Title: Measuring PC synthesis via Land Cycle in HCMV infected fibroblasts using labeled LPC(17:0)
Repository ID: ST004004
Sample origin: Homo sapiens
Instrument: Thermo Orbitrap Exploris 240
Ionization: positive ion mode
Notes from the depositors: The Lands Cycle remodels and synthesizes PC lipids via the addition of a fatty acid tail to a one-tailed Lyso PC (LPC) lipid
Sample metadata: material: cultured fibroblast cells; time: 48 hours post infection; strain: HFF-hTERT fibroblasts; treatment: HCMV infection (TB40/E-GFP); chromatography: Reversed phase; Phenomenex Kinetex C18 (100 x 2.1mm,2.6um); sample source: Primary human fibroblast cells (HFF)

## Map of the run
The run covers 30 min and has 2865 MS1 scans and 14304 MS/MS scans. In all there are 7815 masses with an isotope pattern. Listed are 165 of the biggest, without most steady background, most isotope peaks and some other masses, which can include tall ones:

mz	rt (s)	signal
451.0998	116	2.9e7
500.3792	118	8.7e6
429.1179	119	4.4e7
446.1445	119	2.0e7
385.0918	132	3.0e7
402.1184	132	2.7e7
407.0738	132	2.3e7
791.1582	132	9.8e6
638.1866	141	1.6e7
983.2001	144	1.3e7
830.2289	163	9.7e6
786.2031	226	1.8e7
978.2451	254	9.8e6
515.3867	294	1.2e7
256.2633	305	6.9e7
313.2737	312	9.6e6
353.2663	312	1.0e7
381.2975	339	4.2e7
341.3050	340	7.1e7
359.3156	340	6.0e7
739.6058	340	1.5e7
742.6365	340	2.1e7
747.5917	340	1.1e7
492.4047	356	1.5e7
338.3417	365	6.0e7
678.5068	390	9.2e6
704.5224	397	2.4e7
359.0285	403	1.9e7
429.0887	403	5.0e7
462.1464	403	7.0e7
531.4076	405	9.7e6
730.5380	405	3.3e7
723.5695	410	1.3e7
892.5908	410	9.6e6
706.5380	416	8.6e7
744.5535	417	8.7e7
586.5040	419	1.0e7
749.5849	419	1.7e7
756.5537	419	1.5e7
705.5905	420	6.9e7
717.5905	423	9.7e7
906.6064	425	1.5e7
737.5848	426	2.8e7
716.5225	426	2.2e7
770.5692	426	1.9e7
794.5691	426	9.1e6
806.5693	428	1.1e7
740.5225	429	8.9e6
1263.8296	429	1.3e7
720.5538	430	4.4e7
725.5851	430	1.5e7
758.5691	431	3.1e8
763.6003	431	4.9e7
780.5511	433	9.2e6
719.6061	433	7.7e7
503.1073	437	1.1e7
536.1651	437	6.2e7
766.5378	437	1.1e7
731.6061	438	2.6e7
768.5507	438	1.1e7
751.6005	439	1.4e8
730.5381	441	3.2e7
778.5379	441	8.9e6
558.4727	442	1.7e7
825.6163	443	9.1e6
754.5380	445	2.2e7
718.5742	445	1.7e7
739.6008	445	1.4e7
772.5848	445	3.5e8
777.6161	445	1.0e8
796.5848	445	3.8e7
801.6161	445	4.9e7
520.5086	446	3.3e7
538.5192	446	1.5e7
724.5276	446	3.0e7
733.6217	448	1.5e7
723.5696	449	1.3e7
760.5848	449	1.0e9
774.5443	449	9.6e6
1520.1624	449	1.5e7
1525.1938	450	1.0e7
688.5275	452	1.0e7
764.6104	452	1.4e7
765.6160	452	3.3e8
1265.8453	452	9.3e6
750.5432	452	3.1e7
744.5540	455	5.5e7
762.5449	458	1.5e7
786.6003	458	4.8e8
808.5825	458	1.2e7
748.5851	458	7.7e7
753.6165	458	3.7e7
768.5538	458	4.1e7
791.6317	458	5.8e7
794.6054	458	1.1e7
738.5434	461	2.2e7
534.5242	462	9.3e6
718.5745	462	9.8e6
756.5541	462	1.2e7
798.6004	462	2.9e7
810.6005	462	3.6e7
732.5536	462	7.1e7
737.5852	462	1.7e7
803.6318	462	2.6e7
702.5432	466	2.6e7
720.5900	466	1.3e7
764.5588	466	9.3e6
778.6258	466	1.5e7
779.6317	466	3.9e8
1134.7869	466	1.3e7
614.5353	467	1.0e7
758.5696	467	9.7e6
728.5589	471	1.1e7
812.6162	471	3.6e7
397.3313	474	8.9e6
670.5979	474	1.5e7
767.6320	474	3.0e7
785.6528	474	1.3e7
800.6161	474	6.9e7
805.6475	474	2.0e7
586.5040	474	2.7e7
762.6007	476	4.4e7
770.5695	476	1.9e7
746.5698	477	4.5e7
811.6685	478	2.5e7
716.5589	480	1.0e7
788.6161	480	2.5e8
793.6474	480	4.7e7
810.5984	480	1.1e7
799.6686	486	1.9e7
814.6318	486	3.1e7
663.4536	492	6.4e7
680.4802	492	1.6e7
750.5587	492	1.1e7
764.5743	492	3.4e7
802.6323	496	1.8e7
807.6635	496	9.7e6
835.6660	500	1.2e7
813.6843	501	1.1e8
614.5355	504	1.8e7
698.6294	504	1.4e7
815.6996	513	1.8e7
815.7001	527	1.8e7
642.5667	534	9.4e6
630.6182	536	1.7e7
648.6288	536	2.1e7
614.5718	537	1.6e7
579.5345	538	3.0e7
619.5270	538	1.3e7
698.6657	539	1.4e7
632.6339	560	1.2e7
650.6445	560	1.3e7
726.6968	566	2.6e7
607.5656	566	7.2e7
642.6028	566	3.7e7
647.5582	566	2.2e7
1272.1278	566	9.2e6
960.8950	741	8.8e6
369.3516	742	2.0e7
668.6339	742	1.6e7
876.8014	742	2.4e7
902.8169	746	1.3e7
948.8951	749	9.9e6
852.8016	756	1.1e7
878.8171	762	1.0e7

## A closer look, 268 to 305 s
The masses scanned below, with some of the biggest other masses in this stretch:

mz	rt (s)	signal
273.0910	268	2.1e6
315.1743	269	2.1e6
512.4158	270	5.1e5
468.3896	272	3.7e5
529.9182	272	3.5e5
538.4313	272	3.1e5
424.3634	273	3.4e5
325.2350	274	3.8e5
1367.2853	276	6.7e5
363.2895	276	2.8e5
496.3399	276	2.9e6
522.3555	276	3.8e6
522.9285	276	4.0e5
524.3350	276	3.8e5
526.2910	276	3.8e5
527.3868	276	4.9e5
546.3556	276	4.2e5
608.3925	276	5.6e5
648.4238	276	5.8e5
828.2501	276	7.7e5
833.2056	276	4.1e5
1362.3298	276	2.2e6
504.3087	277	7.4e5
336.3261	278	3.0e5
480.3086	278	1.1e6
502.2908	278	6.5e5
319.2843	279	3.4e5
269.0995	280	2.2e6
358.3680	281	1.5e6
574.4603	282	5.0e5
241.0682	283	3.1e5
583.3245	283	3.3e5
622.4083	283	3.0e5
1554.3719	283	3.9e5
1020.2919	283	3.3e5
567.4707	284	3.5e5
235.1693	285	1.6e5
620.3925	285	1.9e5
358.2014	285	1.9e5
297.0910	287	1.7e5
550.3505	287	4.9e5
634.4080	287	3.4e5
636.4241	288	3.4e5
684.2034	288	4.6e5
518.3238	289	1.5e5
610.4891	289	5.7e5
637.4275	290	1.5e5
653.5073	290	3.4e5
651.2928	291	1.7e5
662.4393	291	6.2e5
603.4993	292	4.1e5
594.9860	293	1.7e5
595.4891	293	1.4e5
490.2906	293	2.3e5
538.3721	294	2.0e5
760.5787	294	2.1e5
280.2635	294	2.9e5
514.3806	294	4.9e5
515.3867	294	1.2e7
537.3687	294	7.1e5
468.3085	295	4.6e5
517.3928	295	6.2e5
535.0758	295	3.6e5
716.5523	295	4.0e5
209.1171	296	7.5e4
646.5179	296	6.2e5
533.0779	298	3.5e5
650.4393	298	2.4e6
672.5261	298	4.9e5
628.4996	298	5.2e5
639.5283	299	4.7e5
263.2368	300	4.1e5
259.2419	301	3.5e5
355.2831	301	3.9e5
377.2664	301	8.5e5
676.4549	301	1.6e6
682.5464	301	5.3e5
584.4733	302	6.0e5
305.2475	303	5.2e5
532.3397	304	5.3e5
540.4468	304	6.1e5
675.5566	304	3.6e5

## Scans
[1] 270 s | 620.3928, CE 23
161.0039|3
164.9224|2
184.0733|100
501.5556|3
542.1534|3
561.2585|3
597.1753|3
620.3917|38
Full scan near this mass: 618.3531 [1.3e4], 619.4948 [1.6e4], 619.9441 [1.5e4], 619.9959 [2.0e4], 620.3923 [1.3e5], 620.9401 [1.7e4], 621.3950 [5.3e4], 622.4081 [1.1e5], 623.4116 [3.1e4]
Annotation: Best ion formula, uncertain: C31H59NO9P+.
Annotated peaks: 620.3917 C31H59NO9P+ precursor | 184.0733 C5H15NO4P+

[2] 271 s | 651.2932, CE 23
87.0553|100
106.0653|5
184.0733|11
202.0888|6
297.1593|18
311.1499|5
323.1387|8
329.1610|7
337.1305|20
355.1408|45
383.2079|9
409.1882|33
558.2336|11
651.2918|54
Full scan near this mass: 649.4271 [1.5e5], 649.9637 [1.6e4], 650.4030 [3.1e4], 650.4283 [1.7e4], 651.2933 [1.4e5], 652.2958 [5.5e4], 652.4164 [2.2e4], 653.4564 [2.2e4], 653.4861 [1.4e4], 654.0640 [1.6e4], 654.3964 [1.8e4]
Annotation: No annotation.

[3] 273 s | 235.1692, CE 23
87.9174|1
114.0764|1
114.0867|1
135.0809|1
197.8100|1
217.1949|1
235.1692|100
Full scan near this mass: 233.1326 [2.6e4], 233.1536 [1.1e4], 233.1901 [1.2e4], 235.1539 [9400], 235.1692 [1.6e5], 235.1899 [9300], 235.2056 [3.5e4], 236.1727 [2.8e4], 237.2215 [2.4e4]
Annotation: Ion formula C15H23O2+; adduct and structure open. A better scan would help confirm this.

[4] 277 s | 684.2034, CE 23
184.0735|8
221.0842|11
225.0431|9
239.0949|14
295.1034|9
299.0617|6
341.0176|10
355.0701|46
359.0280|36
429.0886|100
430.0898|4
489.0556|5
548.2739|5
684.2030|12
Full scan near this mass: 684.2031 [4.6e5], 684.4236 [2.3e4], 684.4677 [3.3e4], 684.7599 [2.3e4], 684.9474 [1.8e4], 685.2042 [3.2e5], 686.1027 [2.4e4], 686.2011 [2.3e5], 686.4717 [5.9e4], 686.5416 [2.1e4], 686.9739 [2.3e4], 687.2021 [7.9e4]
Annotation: Likely siloxane background ion. Estimated probability 0.95.

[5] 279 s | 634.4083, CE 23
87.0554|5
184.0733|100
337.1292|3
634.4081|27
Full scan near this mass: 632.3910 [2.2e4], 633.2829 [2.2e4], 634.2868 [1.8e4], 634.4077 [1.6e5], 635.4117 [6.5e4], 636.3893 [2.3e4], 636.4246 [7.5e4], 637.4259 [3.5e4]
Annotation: Probably PS 26:0, C32H62NO10P, as [M+H-H2O]+. A better scan would help confirm this. Estimated probability 0.77.
Annotated peaks: 634.4081 C32H61NO9P+ precursor | 184.0733 C5H15NO4P+

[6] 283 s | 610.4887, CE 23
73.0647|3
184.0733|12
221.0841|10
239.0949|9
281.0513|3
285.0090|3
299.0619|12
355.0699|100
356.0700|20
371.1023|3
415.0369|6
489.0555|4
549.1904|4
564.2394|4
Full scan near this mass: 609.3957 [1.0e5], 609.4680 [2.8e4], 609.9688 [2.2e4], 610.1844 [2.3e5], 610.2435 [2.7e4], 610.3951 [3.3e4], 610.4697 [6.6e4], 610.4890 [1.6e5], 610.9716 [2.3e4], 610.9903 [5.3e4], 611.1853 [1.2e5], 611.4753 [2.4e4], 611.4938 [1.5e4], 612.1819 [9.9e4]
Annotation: Likely siloxane background ion. Estimated probability 0.95. The spectrum may be mixed.

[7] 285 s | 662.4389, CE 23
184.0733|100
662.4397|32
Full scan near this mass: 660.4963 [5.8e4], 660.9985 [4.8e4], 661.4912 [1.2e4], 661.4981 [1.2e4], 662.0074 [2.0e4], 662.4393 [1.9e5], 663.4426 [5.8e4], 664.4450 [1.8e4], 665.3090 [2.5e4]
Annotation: Best ion formula, uncertain: C34H65NO9P+. Estimated probability 0.63.
Annotated peaks: 662.4397 C34H65NO9P+ precursor | 184.0733 C5H15NO4P+

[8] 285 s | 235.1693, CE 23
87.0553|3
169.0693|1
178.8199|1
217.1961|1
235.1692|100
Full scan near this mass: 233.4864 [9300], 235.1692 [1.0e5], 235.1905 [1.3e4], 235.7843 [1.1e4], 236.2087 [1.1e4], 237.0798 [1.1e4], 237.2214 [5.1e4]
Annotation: Best ion formula, uncertain: C15H23O2+. A better scan would help confirm this.

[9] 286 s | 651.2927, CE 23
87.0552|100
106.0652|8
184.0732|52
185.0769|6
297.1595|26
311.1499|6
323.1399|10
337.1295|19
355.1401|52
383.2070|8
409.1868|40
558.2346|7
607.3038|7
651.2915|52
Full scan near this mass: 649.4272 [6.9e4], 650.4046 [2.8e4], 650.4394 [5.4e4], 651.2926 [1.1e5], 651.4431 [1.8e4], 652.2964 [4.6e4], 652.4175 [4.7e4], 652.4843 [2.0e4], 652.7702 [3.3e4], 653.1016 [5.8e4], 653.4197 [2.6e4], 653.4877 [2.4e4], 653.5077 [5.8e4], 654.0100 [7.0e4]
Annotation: Not annotated.

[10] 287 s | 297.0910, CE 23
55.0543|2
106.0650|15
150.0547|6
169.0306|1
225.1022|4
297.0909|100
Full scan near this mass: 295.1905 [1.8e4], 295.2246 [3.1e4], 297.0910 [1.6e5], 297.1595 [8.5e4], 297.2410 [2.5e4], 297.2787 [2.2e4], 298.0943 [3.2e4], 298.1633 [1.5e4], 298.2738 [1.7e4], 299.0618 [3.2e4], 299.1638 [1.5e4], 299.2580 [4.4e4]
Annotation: Unknown.

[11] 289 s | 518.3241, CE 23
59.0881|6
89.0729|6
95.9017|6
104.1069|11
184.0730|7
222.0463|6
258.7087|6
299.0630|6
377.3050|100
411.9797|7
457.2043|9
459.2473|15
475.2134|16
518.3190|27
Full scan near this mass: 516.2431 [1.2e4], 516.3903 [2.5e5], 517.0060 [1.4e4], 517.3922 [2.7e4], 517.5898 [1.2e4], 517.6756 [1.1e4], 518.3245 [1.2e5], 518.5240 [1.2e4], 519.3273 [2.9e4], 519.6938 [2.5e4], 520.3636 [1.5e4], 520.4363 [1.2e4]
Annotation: Best ion formula, uncertain: C26H49NO7P+. Estimated probability 0.66. Likely class: Glycerophospholipids.
Annotated peaks: 518.3190 C26H49NO7P+ precursor | 377.3050 C24H41O3+ | 184.0730 C5H15NO4P+ | 104.1069 C5H14NO+

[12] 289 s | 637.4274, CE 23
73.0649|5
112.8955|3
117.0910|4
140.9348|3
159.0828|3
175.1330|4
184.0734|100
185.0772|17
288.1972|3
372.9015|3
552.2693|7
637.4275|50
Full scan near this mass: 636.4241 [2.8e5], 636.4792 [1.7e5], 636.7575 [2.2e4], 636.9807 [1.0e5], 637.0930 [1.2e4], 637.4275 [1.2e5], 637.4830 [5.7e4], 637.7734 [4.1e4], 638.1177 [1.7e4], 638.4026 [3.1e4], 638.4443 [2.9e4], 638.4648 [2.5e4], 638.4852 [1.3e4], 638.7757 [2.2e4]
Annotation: Best ion formula, uncertain: C32H63NO9P+. What was isolated is the M+1 isotope of that ion. Estimated probability 0.72. The spectrum may be mixed.

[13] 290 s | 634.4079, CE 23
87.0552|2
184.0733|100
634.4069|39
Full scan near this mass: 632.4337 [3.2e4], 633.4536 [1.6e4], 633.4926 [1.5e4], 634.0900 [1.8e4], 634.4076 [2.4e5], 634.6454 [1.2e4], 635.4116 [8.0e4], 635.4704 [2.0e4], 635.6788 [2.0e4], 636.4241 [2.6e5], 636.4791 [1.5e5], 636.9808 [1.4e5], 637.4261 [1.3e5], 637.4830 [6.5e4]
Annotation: Best ion formula, uncertain: C32H61NO9P+. Estimated probability 0.89. Likely class: Glycerophospholipids. A better scan would help confirm this.
Annotated peaks: 634.4069 C32H61NO9P+ precursor | 184.0733 C5H15NO4P+

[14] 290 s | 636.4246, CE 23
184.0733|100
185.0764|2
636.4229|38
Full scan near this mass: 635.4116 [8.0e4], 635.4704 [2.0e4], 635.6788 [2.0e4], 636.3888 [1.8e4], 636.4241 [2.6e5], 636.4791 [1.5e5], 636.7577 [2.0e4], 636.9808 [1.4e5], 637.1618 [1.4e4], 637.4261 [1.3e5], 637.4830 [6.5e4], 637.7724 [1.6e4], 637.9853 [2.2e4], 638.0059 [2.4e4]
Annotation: Ion C32H63NO9P+, likely [M+H]+ of C32H62NO9P; structure open. Estimated probability 0.84. Likely class: Glycerophospholipids. The spectrum may be mixed.
Annotated peaks: 636.4229 C32H63NO9P+ precursor | 184.0733 C5H15NO4P+

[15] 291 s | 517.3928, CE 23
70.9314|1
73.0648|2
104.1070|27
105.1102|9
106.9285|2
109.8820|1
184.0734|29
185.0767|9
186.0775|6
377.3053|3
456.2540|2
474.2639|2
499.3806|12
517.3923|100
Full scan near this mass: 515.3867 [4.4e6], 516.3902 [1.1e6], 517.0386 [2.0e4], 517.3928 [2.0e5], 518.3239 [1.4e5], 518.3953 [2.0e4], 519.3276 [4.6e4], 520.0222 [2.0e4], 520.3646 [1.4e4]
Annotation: Unknown.

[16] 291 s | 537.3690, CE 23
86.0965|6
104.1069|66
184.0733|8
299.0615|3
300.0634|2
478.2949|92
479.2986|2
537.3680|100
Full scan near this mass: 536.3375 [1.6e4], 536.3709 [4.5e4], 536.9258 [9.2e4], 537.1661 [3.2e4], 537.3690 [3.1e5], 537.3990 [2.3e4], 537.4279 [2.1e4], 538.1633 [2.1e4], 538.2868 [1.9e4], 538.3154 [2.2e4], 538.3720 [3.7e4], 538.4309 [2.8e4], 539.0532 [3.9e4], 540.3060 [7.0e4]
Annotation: Mass differences fit C3H9N to 478.2949.

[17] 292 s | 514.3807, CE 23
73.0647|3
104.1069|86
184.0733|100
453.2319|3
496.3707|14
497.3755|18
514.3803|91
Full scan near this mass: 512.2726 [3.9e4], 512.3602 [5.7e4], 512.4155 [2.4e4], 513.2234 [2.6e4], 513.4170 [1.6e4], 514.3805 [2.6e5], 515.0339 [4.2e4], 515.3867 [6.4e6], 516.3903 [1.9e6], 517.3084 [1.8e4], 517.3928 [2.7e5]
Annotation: Mass differences fit H2O to 496.3707.

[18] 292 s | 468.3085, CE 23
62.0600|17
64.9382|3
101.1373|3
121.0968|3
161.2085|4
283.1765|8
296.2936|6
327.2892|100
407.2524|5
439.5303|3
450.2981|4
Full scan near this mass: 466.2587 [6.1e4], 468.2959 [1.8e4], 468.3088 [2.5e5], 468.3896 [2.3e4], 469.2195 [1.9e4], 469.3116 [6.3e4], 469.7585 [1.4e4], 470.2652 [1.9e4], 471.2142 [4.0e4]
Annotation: Lipid: LPE 17:0 (C22H46NO7P, [M+H]+).
Annotated peaks: 450.2981 C22H45NO6P+ loss of H2O | 327.2892 C20H39O3+ | 62.0600 C2H8NO+

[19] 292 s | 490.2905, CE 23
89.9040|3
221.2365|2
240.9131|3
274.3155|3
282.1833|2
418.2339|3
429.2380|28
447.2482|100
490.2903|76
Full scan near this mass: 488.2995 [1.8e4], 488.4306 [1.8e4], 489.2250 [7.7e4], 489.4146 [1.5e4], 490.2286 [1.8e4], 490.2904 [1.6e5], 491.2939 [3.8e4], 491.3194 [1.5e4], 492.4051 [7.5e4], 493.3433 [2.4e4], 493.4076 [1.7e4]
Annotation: Elutes with scan 18, and the two masses fit one molecule, C22H46NO7P, as [M+H]+ there and [M+Na]+ here. A weak lead: LPE 17:0, C22H46NO7P, [M+Na]+. Estimated probability 0.68.
Annotated peaks: 490.2903 C22H46NNaO7P+ precursor | 447.2482 C20H41NaO7P+ loss of C2H5N | 429.2380 C20H39NaO6P+ loss of C2H7NO

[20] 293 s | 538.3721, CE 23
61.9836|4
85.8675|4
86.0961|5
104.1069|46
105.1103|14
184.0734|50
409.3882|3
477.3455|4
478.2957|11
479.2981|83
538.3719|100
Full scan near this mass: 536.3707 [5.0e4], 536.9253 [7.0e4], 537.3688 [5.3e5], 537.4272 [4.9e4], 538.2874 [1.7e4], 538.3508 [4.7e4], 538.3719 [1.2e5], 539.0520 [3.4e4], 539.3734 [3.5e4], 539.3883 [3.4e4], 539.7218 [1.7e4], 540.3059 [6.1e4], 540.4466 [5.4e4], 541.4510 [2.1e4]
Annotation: Mass differences fit C3H9N to 479.2981.

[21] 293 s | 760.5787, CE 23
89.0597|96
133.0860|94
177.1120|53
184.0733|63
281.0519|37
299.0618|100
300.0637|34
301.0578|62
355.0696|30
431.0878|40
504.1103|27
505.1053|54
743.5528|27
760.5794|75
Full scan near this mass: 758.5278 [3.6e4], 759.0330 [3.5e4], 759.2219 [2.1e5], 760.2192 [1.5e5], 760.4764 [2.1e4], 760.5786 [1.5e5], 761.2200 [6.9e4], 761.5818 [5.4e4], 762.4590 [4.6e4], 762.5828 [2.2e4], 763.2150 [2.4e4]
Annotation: Not annotated. The spectrum may be mixed.

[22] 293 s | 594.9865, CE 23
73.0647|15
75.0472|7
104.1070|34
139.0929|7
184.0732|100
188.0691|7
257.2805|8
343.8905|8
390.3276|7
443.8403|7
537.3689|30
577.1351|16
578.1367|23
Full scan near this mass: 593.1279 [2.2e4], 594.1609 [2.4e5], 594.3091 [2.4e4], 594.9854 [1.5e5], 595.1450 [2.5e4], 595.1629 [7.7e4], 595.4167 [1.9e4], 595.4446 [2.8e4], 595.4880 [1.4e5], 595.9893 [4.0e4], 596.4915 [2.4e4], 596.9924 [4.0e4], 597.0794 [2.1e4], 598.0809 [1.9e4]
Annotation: Unassigned. The spectrum may be mixed.

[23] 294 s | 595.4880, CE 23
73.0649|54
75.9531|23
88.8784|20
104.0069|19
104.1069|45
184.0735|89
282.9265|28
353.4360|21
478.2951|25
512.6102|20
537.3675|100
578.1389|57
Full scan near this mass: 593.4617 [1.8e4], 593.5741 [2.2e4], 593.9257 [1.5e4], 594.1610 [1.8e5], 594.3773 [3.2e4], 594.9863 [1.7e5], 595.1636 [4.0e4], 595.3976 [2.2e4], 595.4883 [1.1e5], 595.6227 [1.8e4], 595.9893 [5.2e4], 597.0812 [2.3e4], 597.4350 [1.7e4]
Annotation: Not annotated. The spectrum may be mixed.

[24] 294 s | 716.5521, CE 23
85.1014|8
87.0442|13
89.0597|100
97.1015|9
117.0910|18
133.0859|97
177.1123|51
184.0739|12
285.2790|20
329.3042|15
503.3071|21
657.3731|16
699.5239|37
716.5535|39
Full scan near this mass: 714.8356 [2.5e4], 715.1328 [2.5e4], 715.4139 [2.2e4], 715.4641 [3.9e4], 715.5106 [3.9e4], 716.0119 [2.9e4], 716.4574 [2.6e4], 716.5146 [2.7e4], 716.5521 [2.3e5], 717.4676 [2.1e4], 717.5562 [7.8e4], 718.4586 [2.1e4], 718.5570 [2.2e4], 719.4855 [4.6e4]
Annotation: Ion C36H78NO12+, likely [M+NH4]+ of C36H74O12; structure open. Estimated probability 0.73. Likely class: Organooxygen compounds.
Ranked candidates for C36H74O12 [M+NH4]+: CCCCCCCCCCCCCCOCCOCCOCCOCCOCCOCCOCCOCCOCCOCCOCCO (0.46) | other (0.54)
Annotated peaks: 716.5535 C36H78NO12+ precursor | 699.5239 C36H75O12+ loss of NH3 | 503.3071 C22H47O12+ | 329.3042 C20H41O3+ | 285.2790 C18H37O2+ | 177.1123 C8H17O4+ | 133.0859 C6H13O3+ | 117.0910 C6H13O2+ | 97.1015 C7H13+ | 89.0597 C4H9O2+ | 87.0442 C4H7O2+ | 85.1014 C6H13+

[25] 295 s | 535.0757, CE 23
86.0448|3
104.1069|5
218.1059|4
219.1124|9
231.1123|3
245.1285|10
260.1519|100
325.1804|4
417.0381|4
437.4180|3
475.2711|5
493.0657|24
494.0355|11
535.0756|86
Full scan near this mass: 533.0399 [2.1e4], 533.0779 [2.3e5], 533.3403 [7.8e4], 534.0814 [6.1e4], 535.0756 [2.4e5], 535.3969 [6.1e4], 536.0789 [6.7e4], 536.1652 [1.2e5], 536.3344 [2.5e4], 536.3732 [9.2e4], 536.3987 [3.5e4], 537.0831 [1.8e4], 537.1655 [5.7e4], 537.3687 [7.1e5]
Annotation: Best ion formula, uncertain: C21H22BrN6O6+. What was isolated is the M+2 isotope of that ion. Estimated probability 0.69.

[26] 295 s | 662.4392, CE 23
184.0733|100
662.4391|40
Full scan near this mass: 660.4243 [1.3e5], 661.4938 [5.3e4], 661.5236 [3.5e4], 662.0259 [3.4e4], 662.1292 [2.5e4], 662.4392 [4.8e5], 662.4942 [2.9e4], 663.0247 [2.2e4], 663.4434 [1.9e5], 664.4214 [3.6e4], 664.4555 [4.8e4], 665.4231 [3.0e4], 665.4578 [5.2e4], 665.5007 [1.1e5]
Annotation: Best ion formula, uncertain: C34H65NO9P+. Estimated probability 0.68.
Annotated peaks: 662.4391 C34H65NO9P+ precursor | 184.0733 C5H15NO4P+

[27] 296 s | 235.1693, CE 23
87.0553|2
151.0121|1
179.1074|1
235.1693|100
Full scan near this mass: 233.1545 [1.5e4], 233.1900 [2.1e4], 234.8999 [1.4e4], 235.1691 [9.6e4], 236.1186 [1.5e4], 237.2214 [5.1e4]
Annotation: Best ion formula, uncertain: C15H23O2+.

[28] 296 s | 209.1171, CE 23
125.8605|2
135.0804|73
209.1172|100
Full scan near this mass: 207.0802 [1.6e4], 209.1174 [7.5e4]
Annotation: Ion formula C12H17O3+; adduct and structure open. A better scan would help confirm this. Estimated probability 0.97.
Annotated peaks: 209.1172 C12H17O3+ precursor | 135.0804 C9H11O+ loss of C3H6O2

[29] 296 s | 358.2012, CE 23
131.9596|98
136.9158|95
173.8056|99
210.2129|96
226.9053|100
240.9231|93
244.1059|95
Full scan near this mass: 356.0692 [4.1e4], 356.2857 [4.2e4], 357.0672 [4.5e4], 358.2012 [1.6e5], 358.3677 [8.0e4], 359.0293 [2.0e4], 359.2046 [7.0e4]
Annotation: Best ion formula, uncertain: C21H28NO4+.

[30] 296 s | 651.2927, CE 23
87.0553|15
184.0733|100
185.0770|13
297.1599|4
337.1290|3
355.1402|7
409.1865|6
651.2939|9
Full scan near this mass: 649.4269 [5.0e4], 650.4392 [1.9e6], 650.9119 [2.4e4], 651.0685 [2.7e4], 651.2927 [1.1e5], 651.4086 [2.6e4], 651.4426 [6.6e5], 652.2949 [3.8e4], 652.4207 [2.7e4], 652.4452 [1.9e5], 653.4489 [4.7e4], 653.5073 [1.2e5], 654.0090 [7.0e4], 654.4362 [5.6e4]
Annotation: No annotation. The spectrum may be mixed.

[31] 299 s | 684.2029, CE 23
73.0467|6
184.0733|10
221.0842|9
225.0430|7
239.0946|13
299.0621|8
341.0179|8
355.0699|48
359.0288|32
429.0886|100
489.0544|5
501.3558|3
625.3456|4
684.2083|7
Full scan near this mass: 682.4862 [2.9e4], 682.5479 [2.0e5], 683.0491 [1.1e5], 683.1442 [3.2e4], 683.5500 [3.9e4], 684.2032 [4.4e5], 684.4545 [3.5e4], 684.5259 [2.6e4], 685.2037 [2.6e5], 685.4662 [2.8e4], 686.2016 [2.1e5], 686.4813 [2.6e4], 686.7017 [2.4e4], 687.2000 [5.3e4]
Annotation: Likely siloxane background ion. Estimated probability 0.95.

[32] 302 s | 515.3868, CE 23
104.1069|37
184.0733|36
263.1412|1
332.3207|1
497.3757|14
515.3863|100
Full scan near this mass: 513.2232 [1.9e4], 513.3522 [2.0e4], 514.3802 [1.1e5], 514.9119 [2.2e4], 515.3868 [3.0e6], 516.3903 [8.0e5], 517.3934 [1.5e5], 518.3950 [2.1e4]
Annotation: Mass differences fit H2O to 497.3757. Formula candidates: C28H55N2O4S+, score 0.20.

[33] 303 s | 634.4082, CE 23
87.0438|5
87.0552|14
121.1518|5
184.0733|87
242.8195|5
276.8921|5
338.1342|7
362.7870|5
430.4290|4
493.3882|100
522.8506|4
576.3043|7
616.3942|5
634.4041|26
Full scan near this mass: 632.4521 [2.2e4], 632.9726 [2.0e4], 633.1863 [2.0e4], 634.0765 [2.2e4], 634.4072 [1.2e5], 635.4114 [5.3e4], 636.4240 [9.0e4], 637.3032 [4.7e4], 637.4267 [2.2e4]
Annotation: Ion formula C32H61NO9P+; adduct and structure open. Estimated probability 0.98. Likely class: Glycerophospholipids.
Annotated peaks: 634.4041 C32H61NO9P+ precursor | 493.3882 C30H53O5+ | 184.0733 C5H15NO4P+ | 87.0438 C4H7O2+

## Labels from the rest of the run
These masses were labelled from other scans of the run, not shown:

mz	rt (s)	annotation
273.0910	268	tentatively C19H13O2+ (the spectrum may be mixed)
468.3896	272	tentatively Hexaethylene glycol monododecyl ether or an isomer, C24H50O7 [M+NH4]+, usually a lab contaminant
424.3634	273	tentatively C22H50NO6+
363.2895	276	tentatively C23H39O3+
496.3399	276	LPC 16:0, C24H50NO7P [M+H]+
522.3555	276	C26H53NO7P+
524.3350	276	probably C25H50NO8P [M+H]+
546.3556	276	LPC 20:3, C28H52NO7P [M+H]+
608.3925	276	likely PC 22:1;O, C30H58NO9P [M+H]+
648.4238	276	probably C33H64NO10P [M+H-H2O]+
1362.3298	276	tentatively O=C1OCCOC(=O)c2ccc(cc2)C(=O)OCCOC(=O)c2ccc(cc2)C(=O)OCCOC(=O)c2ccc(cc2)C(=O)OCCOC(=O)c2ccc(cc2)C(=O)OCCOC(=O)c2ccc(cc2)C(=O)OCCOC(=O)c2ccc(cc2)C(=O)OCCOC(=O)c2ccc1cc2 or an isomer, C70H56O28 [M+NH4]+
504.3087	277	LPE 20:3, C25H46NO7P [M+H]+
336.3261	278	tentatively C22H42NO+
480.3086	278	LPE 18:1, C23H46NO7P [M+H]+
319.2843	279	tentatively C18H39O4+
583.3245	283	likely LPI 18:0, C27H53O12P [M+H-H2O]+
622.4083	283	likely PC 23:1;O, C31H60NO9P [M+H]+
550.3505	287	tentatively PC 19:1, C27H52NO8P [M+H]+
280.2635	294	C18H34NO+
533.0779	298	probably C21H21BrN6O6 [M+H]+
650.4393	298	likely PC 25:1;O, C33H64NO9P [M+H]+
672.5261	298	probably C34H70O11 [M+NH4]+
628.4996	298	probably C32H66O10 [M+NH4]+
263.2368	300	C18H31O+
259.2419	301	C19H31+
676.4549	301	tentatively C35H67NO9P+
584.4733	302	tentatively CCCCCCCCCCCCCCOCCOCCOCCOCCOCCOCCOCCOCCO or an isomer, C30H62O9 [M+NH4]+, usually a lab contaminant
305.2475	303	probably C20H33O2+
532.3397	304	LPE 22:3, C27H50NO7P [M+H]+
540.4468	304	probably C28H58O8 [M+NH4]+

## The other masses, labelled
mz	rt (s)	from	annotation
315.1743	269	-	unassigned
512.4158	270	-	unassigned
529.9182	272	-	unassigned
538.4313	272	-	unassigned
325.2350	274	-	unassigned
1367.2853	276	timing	probably [M+Na]+ of the molecule that gives 1362.3298 (C70H56O28)
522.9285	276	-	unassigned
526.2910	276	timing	probably [M+Na]+ of the molecule that gives 504.3087 (LPE 20:3)
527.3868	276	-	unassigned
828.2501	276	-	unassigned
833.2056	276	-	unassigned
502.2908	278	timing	probably [M+Na]+ of the molecule that gives 480.3086 (LPE 18:1)
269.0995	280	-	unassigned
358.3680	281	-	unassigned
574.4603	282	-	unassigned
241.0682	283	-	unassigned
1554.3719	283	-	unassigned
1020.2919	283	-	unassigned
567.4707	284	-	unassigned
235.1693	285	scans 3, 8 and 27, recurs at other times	probably C15H23O2+ (perhaps background, or a peak's tail)
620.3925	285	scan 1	tentatively C31H59NO9P+
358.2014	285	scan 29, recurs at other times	tentatively C21H28NO4+ (perhaps background, or a peak's tail)
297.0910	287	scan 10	unassigned
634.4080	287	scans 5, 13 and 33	likely PS 26:0, C32H62NO10P [M+H-H2O]+
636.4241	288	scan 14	probably C32H62NO9P [M+H]+ (the spectrum may be mixed)
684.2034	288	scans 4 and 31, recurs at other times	probably a siloxane background ion (perhaps background, or a peak's tail)
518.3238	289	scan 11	tentatively C26H49NO7P+
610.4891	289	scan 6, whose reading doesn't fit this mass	unassigned
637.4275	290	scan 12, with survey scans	probably an isotope peak of 636.4241
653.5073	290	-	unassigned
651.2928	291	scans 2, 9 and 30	unassigned
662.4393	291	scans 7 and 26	tentatively C34H65NO9P+
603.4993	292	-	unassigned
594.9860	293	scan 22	unassigned
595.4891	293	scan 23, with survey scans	probably an isotope peak of 594.9860
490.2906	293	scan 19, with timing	probably [M+Na]+ of the molecule that gives 468.3085 (LPE 17:0)
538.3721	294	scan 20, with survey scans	probably an isotope peak of 537.3687
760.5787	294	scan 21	unassigned
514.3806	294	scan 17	unassigned
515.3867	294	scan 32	unassigned
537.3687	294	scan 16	unassigned
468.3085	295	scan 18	LPE 17:0, C22H46NO7P [M+H]+
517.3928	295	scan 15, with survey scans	probably an isotope peak of 515.3867
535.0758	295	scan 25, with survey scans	probably an isotope peak of 533.0779
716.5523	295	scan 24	probably C36H74O12 [M+NH4]+
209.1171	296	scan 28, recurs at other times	probably C12H17O3+ (perhaps background, or a peak's tail)
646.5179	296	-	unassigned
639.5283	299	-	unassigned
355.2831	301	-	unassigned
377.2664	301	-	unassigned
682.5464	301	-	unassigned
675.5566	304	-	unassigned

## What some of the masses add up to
- At 276 s, 2 masses probably come from one molecule, tentatively O=C1OCCOC(=O)c2ccc(cc2)C(=O)OCCOC(=O)c2ccc(cc2)C(=O)OCCOC(=O)c2ccc(cc2)C(=O)OCCOC(=O)c2ccc(cc2)C(=O)OCCOC(=O)c2ccc(cc2)C(=O)OCCOC(=O)c2ccc(cc2)C(=O)OCCOC(=O)c2ccc1cc2 or an isomer (C70H56O28): 1362.3298 [M+NH4]+ and 1367.2853 [M+Na]+.
- At 277 s, 2 masses probably come from one molecule, LPE 20:3 (C25H46NO7P): 504.3087 [M+H]+ and 526.2910 [M+Na]+.
- At 278 s, 2 masses probably come from one molecule, LPE 18:1 (C23H46NO7P): 480.3086 [M+H]+ and 502.2908 [M+Na]+.
- At 295 s, 2 masses probably come from one molecule, LPE 17:0 (C22H46NO7P): 468.3085 [M+H]+ and 490.2906 [M+Na]+.